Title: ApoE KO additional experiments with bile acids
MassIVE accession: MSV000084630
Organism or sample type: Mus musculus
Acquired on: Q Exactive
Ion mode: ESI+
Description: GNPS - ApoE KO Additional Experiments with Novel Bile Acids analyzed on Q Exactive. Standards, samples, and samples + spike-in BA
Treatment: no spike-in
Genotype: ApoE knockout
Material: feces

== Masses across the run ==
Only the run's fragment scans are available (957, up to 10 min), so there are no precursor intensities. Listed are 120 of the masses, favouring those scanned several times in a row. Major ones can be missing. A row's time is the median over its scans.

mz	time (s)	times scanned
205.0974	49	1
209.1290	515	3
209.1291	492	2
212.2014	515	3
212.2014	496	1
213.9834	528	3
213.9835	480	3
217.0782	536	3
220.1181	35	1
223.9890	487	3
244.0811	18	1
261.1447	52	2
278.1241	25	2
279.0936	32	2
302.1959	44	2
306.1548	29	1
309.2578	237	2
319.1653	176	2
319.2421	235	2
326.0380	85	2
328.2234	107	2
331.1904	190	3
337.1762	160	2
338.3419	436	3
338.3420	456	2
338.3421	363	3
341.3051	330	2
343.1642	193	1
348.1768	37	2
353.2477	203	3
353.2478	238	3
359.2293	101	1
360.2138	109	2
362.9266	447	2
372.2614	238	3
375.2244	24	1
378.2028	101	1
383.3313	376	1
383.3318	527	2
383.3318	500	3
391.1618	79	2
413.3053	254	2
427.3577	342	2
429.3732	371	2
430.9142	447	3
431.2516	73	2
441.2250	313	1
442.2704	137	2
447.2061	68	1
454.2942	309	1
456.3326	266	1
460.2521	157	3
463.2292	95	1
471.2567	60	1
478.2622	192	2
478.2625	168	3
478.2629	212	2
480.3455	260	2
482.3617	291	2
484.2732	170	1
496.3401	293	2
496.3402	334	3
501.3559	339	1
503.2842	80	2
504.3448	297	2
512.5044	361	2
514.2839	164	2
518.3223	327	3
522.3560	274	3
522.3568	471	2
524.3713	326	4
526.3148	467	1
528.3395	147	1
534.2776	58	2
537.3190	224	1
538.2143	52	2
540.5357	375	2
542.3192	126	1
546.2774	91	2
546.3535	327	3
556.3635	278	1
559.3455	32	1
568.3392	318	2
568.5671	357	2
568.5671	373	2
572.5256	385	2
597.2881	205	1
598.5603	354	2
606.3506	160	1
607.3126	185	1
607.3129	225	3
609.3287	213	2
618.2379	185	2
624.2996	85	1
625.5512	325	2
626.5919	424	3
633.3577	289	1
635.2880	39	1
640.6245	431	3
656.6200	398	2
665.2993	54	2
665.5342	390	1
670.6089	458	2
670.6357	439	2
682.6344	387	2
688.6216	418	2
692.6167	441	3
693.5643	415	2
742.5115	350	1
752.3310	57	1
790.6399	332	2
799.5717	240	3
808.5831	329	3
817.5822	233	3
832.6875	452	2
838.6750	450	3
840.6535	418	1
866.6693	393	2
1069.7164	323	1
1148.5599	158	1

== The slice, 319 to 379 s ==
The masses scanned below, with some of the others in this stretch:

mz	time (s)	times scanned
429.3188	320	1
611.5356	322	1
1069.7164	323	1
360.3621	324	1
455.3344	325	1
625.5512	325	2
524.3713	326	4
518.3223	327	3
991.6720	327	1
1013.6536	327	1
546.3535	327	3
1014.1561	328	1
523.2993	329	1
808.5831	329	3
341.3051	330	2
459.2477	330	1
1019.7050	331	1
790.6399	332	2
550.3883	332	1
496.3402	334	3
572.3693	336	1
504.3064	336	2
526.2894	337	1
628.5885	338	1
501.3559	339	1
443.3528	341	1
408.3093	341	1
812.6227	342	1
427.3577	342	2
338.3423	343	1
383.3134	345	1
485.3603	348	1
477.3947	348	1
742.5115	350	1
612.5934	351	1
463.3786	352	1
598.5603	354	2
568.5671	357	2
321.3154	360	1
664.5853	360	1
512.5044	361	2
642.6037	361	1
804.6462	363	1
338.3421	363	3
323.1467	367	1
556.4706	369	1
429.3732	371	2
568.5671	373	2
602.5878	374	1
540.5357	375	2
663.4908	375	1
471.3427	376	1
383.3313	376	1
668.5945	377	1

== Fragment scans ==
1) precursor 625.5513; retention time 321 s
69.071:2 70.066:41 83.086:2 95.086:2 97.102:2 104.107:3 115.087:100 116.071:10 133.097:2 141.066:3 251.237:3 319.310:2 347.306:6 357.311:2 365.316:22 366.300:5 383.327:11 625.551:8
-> Likely formula C37H72N2O5 ([M+H]+, ion C37H73N2O5+). Confidence 0.99.
Ranked candidates for C37H72N2O5 [M+H]+:
  0.19 Ornithine-containing lipid, CC(C)CCCCCCCCCCCC(=O)OC(CCCCCCCCCCCC(C)C)CC(=O)NC(CCCN)C(=O)O
  0.05 CCCCCCCCCCCCCCC(CC(=O)NC(CCCN)C(=O)O)OC(=O)CCCCCCCCCCCC(C)C (in silico)
  0.76 other
Annotated peaks:
  70.066: C4H8N+
  115.087: C5H11N2O+
  116.071: C5H10NO2+
  365.316: C22H41N2O2+
  366.300: C22H40NO3+
  383.327: C22H43N2O3+
  625.551: C37H73N2O5+ (precursor)

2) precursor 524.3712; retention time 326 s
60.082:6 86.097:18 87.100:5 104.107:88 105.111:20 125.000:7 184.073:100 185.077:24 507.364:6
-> Lipid: LPC 18:0 (C26H54NO7P, [M+H]+).
Annotated peaks:
  60.082: C3H10N+
  86.097: C5H12N+
  104.107: C5H14NO+
  125.000: C2H6O4P+
  184.073: C5H15NO4P+

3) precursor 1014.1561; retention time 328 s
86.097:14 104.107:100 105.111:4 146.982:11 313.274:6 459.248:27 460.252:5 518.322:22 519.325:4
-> Fragments with one fitting formula: 104.107 C5H14NO+, 86.097 C5H12N+. Often a marker: 104.107 (choline); isomers are possible.

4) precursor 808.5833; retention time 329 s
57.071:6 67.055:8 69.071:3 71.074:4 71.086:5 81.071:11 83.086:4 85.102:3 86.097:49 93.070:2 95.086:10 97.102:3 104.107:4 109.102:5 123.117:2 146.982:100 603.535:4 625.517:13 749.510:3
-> Likely formula C44H84NO8P ([M+Na]+, ion C44H84NNaO8P+). Confidence 0.73. Likely class: Glycerophospholipids.
Annotated peaks:
  57.071: C4H9+
  67.055: C5H7+
  71.086: C5H11+
  81.071: C6H9+
  86.097: C5H12N+
  95.086: C7H11+
  109.102: C8H13+
  146.982: C2H5NaO4P+

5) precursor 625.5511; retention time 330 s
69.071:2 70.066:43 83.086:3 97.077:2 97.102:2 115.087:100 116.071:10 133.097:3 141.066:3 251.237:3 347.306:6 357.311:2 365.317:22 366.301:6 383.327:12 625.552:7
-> Likely formula C37H72N2O5 ([M+H]+, ion C37H73N2O5+). Confidence 0.99.
Ranked candidates for C37H72N2O5 [M+H]+:
  0.19 Ornithine-containing lipid, CC(C)CCCCCCCCCCCC(=O)OC(CCCCCCCCCCCC(C)C)CC(=O)NC(CCCN)C(=O)O
  0.05 CCCCCCCCCCCCCCC(CC(=O)NC(CCCN)C(=O)O)OC(=O)CCCCCCCCCCCC(C)C (in silico)
  0.76 other
Annotated peaks:
  70.066: C4H8N+
  115.087: C5H11N2O+
  116.071: C5H10NO2+
  365.317: C22H41N2O2+
  366.301: C22H40NO3+
  383.327: C22H43N2O3+
  625.552: C37H73N2O5+ (precursor)

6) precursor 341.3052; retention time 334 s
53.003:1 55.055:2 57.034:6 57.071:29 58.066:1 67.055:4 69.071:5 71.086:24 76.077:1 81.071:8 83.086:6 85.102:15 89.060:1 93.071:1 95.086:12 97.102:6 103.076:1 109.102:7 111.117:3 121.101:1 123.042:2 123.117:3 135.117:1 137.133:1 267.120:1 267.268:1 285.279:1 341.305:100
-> Probably MG 18:0, C21H42O4, as [M+H-H2O]+. Confidence 0.81.
Annotated peaks:
  55.055: C4H7+
  57.034: C3H5O+
  57.071: C4H9+
  67.055: C5H7+
  69.071: C5H9+
  71.086: C5H11+
  81.071: C6H9+
  83.086: C6H11+
  85.102: C6H13+
  95.086: C7H11+
  97.102: C7H13+
  109.102: C8H13+
  111.117: C8H15+
  123.117: C9H15+
  137.133: C10H17+
  341.305: C21H41O3+ (precursor)

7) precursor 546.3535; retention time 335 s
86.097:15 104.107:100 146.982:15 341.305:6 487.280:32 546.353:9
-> Elutes with scan 2, and the two masses fit one molecule, C26H54NO7P, as [M+H]+ there and [M+Na]+ here. That would make the ion C26H54NNaO7P+.
Annotated peaks:
  86.097: C5H12N+
  104.107: C5H14NO+
  146.982: C2H5NaO4P+
  341.305: C21H41O3+
  487.280: C23H45NaO7P+
  546.353: C26H54NNaO7P+ (precursor)

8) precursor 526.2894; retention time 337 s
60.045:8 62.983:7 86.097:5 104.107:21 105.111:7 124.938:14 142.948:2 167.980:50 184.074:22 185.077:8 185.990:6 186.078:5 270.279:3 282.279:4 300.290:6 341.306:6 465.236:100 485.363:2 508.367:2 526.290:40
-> Fragments with one fitting formula: 104.107 C5H14NO+, 86.097 C5H12N+. Often a marker: 104.107 (choline); isomers are possible.

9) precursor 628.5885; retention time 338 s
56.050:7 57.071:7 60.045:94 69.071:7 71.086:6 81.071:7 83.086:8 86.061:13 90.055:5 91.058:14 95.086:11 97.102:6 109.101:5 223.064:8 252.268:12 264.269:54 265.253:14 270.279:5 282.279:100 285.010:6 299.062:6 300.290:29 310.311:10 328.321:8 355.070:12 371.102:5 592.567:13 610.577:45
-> Likely formula C38H77NO5 ([M+H]+, ion C38H78NO5+). Confidence 0.97.
Annotated peaks:
  56.050: C3H6N+
  57.071: C4H9+
  60.045: C2H6NO+
  69.071: C5H9+
  71.086: C5H11+
  81.071: C6H9+
  83.086: C6H11+
  86.061: C4H8NO+
  90.055: C3H8NO2+
  95.086: C7H11+
  97.102: C7H13+
  109.101: C8H13+
  252.268: C17H34N+
  264.269: C18H34N+
  265.253: C18H33O+
  270.279: C17H36NO+
  282.279: C18H36NO+
  300.290: C18H38NO2+
  310.311: C20H40NO+
  328.321: C20H42NO2+
  592.567: C38H74NO3+
  610.577: C38H76NO4+

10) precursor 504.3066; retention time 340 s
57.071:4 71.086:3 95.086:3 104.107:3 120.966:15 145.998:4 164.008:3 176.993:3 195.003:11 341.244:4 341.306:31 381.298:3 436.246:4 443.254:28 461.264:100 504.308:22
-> Lipid LPE 18:0 (C23H48NO7P, [M+Na]+), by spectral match.
Annotated peaks:
  145.998: C2H6NNaO3P+
  164.008: C2H8NNaO4P+
  176.993: C3H7NaO5P+
  195.003: C3H9NaO6P+
  341.306: C21H41O3+
  381.298: C21H42NaO4+
  443.254: C21H41NaO6P+
  461.264: C21H43NaO7P+
  504.308: C23H48NNaO7P+ (precursor)

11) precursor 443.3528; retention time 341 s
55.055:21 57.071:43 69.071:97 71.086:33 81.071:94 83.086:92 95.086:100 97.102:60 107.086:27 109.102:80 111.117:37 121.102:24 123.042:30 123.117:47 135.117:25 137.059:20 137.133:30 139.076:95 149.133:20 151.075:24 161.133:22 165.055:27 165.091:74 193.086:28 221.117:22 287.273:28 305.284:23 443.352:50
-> Composition C29H47O3+; not identified further. Confidence 1.00.
Annotated peaks:
  55.055: C4H7+
  57.071: C4H9+
  69.071: C5H9+
  71.086: C5H11+
  81.071: C6H9+
  83.086: C6H11+
  95.086: C7H11+
  97.102: C7H13+
  107.086: C8H11+
  109.102: C8H13+
  111.117: C8H15+
  121.102: C9H13+
  123.117: C9H15+
  135.117: C10H15+
  137.059: C8H9O2+
  137.133: C10H17+
  139.076: C8H11O2+
  149.133: C11H17+
  151.075: C9H11O2+
  161.133: C12H17+
  165.055: C9H9O3+
  165.091: C10H13O2+
  193.086: C11H13O3+
  221.117: C13H17O3+
  287.273: C21H35+
  305.284: C21H37O+
  443.352: C29H47O3+ (precursor)

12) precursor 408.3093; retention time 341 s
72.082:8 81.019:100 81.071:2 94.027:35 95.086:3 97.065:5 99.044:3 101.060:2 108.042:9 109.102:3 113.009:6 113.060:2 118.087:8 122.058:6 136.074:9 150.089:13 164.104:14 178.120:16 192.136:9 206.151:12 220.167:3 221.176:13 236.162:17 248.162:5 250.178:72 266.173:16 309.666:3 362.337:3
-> Fragments with one fitting formula: 118.087 C5H12NO2+, 97.065 C6H9O+.

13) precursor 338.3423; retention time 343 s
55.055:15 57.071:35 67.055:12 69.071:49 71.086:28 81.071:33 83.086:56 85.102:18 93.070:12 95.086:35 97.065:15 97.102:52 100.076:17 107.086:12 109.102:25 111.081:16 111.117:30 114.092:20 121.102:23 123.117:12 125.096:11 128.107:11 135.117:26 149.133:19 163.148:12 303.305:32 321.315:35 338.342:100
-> Likely formula C22H43NO ([M+H]+, ion C22H44NO+). Confidence 0.96.
Annotated peaks:
  55.055: C4H7+
  57.071: C4H9+
  67.055: C5H7+
  69.071: C5H9+
  71.086: C5H11+
  81.071: C6H9+
  83.086: C6H11+
  85.102: C6H13+
  93.070: C7H9+
  95.086: C7H11+
  97.065: C6H9O+
  97.102: C7H13+
  100.076: C5H10NO+
  107.086: C8H11+
  109.102: C8H13+
  111.081: C7H11O+
  111.117: C8H15+
  114.092: C6H12NO+
  121.102: C9H13+
  123.117: C9H15+
  125.096: C8H13O+
  128.107: C7H14NO+
  135.117: C10H15+
  149.133: C11H17+
  163.148: C12H19+
  303.305: C22H39+
  321.315: C22H41O+
  338.342: C22H44NO+ (precursor)

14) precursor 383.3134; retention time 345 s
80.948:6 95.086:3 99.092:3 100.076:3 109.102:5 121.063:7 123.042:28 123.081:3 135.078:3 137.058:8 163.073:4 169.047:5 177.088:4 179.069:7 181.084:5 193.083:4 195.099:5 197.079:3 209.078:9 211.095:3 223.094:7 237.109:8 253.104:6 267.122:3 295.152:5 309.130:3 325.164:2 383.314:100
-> Fragments with one fitting formula: 123.081 C8H11O+, 109.102 C8H13+, 100.076 C5H10NO+, 99.092 C5H11N2+, 95.086 C7H11+.

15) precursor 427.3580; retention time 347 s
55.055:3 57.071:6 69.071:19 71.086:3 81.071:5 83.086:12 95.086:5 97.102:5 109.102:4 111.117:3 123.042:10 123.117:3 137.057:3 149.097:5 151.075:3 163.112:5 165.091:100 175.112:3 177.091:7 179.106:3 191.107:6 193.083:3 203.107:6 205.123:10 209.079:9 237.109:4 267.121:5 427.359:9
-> Likely formula C29H46O2 ([M+H]+, ion C29H47O2+). Confidence 0.82.
Ranked candidates for C29H46O2 [M+H]+:
  0.49 CC(C)=CCCC(C)=CCCC(C)CCCC1(C)CCc2c(C)c(O)c(C)c(C)c2O1
  0.51 other
Annotated peaks:
  57.071: C4H9+
  69.071: C5H9+
  81.071: C6H9+
  83.086: C6H11+
  95.086: C7H11+
  97.102: C7H13+
  149.097: C10H13O+
  163.112: C11H15O+
  165.091: C10H13O2+
  177.091: C11H13O2+
  191.107: C12H15O2+
  203.107: C13H15O2+
  205.123: C13H17O2+
  427.359: C29H47O2+ (precursor)

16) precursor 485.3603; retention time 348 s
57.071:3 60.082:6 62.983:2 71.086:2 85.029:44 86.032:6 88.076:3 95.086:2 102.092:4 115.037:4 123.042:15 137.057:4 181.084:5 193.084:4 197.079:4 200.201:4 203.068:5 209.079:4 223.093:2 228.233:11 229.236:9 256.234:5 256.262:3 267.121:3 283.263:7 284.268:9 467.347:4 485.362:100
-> Composition C29H50NaO4+; not identified further. Another ion of the same compound would help confirm this. Confidence 0.95.
Annotated peaks:
  57.071: C4H9+
  71.086: C5H11+
  85.029: C4H5O2+
  95.086: C7H11+
  115.037: C3H8NaO3+
  123.042: C5H8NaO2+
  137.057: C6H10NaO2+
  181.084: C8H14NaO3+
  193.084: C9H14NaO3+
  197.079: C8H14NaO4+
  203.068: C10H12NaO3+
  209.079: C9H14NaO4+
  283.263: C18H35O2+
  485.362: C29H50NaO4+ (precursor)

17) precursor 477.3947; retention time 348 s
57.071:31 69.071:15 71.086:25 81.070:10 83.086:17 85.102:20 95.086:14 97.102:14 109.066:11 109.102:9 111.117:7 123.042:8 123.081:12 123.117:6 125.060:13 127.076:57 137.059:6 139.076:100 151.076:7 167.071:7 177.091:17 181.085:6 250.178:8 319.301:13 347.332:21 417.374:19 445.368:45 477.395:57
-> Composition C30H53O4+; not identified further. Confidence 0.98.
Annotated peaks:
  57.071: C4H9+
  69.071: C5H9+
  71.086: C5H11+
  81.070: C6H9+
  83.086: C6H11+
  85.102: C6H13+
  95.086: C7H11+
  97.102: C7H13+
  109.066: C7H9O+
  109.102: C8H13+
  111.117: C8H15+
  123.081: C8H11O+
  123.117: C9H15+
  125.060: C7H9O2+
  127.076: C7H11O2+
  139.076: C8H11O2+
  151.076: C9H11O2+
  167.071: C9H11O3+
  177.091: C11H13O2+
  319.301: C22H39O+
  347.332: C24H43O+
  417.374: C28H49O2+
  445.368: C29H49O3+
  477.395: C30H53O4+ (precursor)

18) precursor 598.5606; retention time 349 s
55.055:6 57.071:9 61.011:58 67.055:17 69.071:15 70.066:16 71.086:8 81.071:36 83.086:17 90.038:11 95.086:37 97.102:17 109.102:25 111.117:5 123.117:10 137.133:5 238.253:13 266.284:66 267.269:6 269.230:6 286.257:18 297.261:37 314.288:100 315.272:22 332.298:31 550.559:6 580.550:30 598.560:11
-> Ion formula probably C37H76NO2S+. Confidence 0.62.
Annotated peaks:
  55.055: C4H7+
  57.071: C4H9+
  61.011: C2H5S+
  67.055: C5H7+
  69.071: C5H9+
  70.066: C4H8N+
  71.086: C5H11+
  81.071: C6H9+
  83.086: C6H11+
  90.038: C3H8NS+
  95.086: C7H11+
  97.102: C7H13+
  109.102: C8H13+
  111.117: C8H15+
  123.117: C9H15+
  137.133: C10H17+
  238.253: C16H32N+
  266.284: C18H36N+
  267.269: C18H35O+
  269.230: C17H33S+
  286.257: C17H36NS+
  297.261: C19H37S+
  314.288: C19H40NS+
  315.272: C19H39OS+
  332.298: C19H42NOS+
  550.559: C36H72NO2+
  580.550: C37H74NOS+
  598.560: C37H76NO2S+ (precursor)

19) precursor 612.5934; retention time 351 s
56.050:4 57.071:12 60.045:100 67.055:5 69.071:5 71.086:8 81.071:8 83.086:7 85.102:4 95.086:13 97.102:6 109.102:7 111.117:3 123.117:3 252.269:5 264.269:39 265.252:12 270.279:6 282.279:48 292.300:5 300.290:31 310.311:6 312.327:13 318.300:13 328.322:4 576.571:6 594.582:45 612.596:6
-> A weak lead: Cer 38:0;O3, C38H77NO4, [M+H]+. Confidence 0.68.
Annotated peaks:
  56.050: C3H6N+
  57.071: C4H9+
  60.045: C2H6NO+
  67.055: C5H7+
  69.071: C5H9+
  71.086: C5H11+
  81.071: C6H9+
  83.086: C6H11+
  85.102: C6H13+
  95.086: C7H11+
  97.102: C7H13+
  109.102: C8H13+
  252.269: C17H34N+
  264.269: C18H34N+
  270.279: C17H36NO+
  282.279: C18H36NO+
  292.300: C20H38N+
  300.290: C18H38NO2+
  310.311: C20H40NO+
  312.327: C20H42NO+
  318.300: C18H40NO3+
  576.571: C38H74NO2+
  594.582: C38H76NO3+
  612.596: C38H78NO4+ (precursor)

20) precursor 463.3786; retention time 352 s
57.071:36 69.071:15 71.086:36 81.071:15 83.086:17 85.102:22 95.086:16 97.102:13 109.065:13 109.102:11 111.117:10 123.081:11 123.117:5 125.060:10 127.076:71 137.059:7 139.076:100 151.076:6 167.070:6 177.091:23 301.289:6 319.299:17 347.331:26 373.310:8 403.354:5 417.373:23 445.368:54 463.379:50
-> Composition C29H51O4+; not identified further. Confidence 0.98.
Annotated peaks:
  57.071: C4H9+
  69.071: C5H9+
  71.086: C5H11+
  81.071: C6H9+
  83.086: C6H11+
  85.102: C6H13+
  95.086: C7H11+
  97.102: C7H13+
  109.065: C7H9O+
  109.102: C8H13+
  111.117: C8H15+
  123.081: C8H11O+
  123.117: C9H15+
  125.060: C7H9O2+
  127.076: C7H11O2+
  137.059: C8H9O2+
  139.076: C8H11O2+
  151.076: C9H11O2+
  167.070: C9H11O3+
  177.091: C11H13O2+
  301.289: C22H37+
  319.299: C22H39O+
  347.331: C24H43O+
  373.310: C25H41O2+
  417.373: C28H49O2+
  445.368: C29H49O3+
  463.379: C29H51O4+ (precursor)

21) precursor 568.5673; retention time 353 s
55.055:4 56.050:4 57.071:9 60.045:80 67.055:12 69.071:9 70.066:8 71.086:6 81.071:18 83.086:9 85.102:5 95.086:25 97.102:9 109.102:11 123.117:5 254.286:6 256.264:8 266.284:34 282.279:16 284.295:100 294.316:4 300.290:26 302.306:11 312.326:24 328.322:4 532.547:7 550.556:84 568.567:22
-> Probably Cer 36:0;O2, C36H73NO3, as [M+H]+. Confidence 0.78.
Annotated peaks:
  57.071: C4H9+
  60.045: C2H6NO+
  67.055: C5H7+
  69.071: C5H9+
  70.066: C4H8N+
  71.086: C5H11+
  81.071: C6H9+
  83.086: C6H11+
  85.102: C6H13+
  95.086: C7H11+
  97.102: C7H13+
  109.102: C8H13+
  123.117: C9H15+
  256.264: C16H34NO+
  266.284: C18H36N+
  282.279: C18H36NO+
  284.295: C18H38NO+
  294.316: C20H40N+
  300.290: C18H38NO2+
  302.306: C18H40NO2+
  312.326: C20H42NO+
  532.547: C36H70NO+
  550.556: C36H72NO2+
  568.567: C36H74NO3+ (precursor)

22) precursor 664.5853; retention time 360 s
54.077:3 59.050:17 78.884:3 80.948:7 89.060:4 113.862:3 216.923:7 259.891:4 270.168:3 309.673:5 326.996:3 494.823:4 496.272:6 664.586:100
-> Composition C39H79NNaO5+; not identified further. Another ion of the same compound would help confirm this.

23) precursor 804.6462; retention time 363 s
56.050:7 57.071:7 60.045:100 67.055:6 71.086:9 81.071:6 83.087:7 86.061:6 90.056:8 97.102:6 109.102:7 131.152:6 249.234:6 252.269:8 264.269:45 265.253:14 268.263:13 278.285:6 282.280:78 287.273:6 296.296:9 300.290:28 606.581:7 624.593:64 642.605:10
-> Fragments with one fitting formula: 109.102 C8H13+, 90.056 C3H8NO2+, 86.061 C4H8NO+, 81.071 C6H9+, 71.086 C5H11+, 67.055 C5H7+.

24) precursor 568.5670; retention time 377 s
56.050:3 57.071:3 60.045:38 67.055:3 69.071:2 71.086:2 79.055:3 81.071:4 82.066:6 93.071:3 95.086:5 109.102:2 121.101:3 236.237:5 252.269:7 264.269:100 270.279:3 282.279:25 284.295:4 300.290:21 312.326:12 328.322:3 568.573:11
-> Probably Cer 36:0;O2, C36H73NO3, as [M+H]+. Confidence 0.84.
Annotated peaks:
  60.045: C2H6NO+
  82.066: C5H8N+
  95.086: C7H11+
  236.237: C16H30N+
  252.269: C17H34N+
  264.269: C18H34N+
  282.279: C18H36NO+
  284.295: C18H38NO+
  300.290: C18H38NO2+
  312.326: C20H42NO+
  568.573: C36H74NO3+ (precursor)

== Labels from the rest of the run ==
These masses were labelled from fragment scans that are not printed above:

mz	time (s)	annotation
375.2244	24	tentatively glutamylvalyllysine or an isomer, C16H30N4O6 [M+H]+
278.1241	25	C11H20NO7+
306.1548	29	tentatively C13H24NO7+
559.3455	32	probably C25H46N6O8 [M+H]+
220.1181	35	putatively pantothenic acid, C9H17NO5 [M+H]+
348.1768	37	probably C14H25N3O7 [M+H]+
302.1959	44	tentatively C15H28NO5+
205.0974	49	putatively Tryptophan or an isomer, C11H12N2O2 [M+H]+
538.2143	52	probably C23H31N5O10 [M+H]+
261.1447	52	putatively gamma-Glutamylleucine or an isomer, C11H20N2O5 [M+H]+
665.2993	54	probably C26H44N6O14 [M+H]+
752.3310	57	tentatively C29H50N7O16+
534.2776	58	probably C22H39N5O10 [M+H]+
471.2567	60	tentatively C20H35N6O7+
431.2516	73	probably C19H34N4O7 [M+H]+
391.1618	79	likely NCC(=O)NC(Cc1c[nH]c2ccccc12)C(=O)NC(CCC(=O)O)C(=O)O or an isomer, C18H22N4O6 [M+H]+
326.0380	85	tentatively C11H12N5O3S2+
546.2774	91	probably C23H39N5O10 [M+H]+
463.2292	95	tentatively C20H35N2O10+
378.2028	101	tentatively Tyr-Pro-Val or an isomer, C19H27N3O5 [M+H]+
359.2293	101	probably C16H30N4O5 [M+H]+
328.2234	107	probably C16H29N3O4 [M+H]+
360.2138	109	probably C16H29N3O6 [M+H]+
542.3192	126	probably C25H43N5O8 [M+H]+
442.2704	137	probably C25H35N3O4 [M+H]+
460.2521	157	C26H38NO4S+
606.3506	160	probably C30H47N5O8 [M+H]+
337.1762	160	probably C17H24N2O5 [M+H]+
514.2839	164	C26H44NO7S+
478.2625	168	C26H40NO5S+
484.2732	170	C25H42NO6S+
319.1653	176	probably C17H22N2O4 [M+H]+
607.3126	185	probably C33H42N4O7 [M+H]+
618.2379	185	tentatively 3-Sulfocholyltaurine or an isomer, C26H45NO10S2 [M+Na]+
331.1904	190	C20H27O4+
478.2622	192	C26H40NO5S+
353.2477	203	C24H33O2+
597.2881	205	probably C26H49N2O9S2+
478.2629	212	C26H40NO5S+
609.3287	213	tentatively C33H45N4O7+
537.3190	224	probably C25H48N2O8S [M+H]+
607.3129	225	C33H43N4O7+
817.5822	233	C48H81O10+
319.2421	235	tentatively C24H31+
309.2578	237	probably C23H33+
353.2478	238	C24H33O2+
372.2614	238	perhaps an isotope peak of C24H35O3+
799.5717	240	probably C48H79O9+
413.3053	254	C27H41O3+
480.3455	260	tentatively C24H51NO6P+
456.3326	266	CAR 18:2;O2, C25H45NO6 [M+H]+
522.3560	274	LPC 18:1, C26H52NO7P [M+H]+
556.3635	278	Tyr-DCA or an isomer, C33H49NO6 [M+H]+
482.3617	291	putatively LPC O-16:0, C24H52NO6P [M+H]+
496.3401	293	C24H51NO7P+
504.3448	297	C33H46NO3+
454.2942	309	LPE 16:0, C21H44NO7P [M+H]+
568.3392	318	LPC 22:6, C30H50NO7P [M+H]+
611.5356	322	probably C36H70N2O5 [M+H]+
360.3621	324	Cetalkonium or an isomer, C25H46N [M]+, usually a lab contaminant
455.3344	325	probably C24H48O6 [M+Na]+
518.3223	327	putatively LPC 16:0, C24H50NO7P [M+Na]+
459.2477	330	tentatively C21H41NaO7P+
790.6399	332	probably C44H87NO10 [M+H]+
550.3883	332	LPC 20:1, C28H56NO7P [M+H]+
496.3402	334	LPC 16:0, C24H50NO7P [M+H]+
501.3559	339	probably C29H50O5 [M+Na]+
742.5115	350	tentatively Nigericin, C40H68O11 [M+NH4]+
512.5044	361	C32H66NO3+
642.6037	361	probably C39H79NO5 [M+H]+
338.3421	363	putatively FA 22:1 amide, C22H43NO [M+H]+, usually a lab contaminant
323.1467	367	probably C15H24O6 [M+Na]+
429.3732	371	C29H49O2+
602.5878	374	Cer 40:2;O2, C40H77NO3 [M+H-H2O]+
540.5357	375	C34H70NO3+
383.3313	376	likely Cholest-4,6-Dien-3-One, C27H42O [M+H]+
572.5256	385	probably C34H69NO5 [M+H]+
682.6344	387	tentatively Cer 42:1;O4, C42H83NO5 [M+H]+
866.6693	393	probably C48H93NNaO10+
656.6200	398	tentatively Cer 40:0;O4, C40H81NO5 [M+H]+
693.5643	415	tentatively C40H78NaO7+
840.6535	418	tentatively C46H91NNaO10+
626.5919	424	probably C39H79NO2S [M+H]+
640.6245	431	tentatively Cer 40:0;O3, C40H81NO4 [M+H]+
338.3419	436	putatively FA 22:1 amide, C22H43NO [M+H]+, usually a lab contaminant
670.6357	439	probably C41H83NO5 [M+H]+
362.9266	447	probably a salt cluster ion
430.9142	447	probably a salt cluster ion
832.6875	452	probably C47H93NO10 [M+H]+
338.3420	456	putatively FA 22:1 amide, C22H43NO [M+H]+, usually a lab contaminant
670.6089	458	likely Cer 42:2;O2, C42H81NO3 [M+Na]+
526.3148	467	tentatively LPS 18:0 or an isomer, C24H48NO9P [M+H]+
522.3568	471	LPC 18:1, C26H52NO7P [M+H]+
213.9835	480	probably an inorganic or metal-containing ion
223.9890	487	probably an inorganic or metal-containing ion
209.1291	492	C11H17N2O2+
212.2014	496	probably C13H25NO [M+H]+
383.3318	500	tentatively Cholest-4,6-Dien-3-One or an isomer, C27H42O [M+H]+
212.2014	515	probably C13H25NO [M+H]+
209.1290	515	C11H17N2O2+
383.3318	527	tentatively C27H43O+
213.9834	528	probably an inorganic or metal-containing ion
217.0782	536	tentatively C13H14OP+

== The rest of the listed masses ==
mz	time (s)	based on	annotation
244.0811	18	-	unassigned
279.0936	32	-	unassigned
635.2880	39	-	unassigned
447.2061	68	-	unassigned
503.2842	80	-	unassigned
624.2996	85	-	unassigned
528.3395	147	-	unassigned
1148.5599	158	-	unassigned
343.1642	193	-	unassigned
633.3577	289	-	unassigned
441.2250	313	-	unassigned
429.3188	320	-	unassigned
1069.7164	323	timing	probably [2M+Na]+ of the molecule that gives 524.3713 (LPC 18:0)
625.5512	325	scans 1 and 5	probably C37H72N2O5 [M+H]+
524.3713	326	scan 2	LPC 18:0, C26H54NO7P [M+H]+
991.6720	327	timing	probably [2M+H]+ of the molecule that gives 518.3223 (putatively LPC 16:0)
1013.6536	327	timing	probably [2M+Na]+ of the molecule that gives 518.3223 (putatively LPC 16:0)
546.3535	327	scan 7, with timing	probably [M+Na]+ of the molecule that gives 524.3713 (LPC 18:0)
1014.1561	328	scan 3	unassigned
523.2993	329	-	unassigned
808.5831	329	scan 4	probably C44H84NO8P [M+Na]+
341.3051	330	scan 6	likely MG 18:0, C21H42O4 [M+H-H2O]+
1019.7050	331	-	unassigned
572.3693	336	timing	probably [M+Na]+ of the molecule that gives 550.3883 (LPC 20:1)
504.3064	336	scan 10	putatively LPE 18:0, C23H48NO7P [M+Na]+
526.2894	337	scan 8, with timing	probably [M+2Na-H]+ of the molecule that gives 504.3064 (putatively LPE 18:0)
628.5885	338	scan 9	probably C38H77NO5 [M+H]+
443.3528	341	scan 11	C29H47O3+
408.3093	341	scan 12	unassigned
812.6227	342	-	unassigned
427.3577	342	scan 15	probably C29H46O2 [M+H]+
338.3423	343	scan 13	probably C22H43NO [M+H]+
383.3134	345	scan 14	unassigned
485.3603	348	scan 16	probably C29H50NaO4+
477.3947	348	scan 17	C30H53O4+
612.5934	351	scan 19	tentatively Cer 38:0;O3, C38H77NO4 [M+H]+
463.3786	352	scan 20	C29H51O4+
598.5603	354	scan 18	tentatively C37H76NO2S+
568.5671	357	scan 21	likely Cer 36:0;O2, C36H73NO3 [M+H]+
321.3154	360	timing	probably [M+H-NH3]+ of the molecule that gives 338.3421 (putatively FA 22:1 amide), usually a lab contaminant
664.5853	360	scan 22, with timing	probably [M+Na]+ of the molecule that gives 642.6037 (C39H79NO5)
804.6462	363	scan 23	unassigned
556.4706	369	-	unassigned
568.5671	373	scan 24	likely Cer 36:0;O2, C36H73NO3 [M+H]+
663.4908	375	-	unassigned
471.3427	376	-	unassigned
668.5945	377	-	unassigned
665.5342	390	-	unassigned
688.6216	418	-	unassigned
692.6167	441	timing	probably [M+Na]+ of the molecule that gives 670.6357 (C41H83NO5)
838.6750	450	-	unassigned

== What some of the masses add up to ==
- At 326 s, 3 masses probably come from one molecule, LPC 18:0 (C26H54NO7P): 524.3713 [M+H]+, 546.3535 [M+Na]+ and 1069.7164 [2M+Na]+.
- At 327 s, 3 masses probably come from one molecule, putatively LPC 16:0 (C24H50NO7P): 518.3223 [M+Na]+, 991.6720 [2M+H]+ and 1013.6536 [2M+Na]+.
- At 332 s, 2 masses probably come from one molecule, LPC 20:1 (C28H56NO7P): 550.3883 [M+H]+ and 572.3693 [M+Na]+.
- At 336 s, 2 masses probably come from one molecule, putatively LPE 18:0 (C23H48NO7P): 504.3064 [M+Na]+ and 526.2894 [M+2Na-H]+.
- At 361 s, 2 masses probably come from one molecule, C39H79NO5: 642.6037 [M+H]+ and 664.5853 [M+Na]+.
- At 363 s, 2 masses probably come from one molecule, putatively FA 22:1 amide (C22H43NO), usually a lab contaminant: 338.3421 [M+H]+ and 321.3154 [M+H-NH3]+.
- At 439 s, 2 masses probably come from one molecule, C41H83NO5: 670.6357 [M+H]+ and 692.6167 [M+Na]+.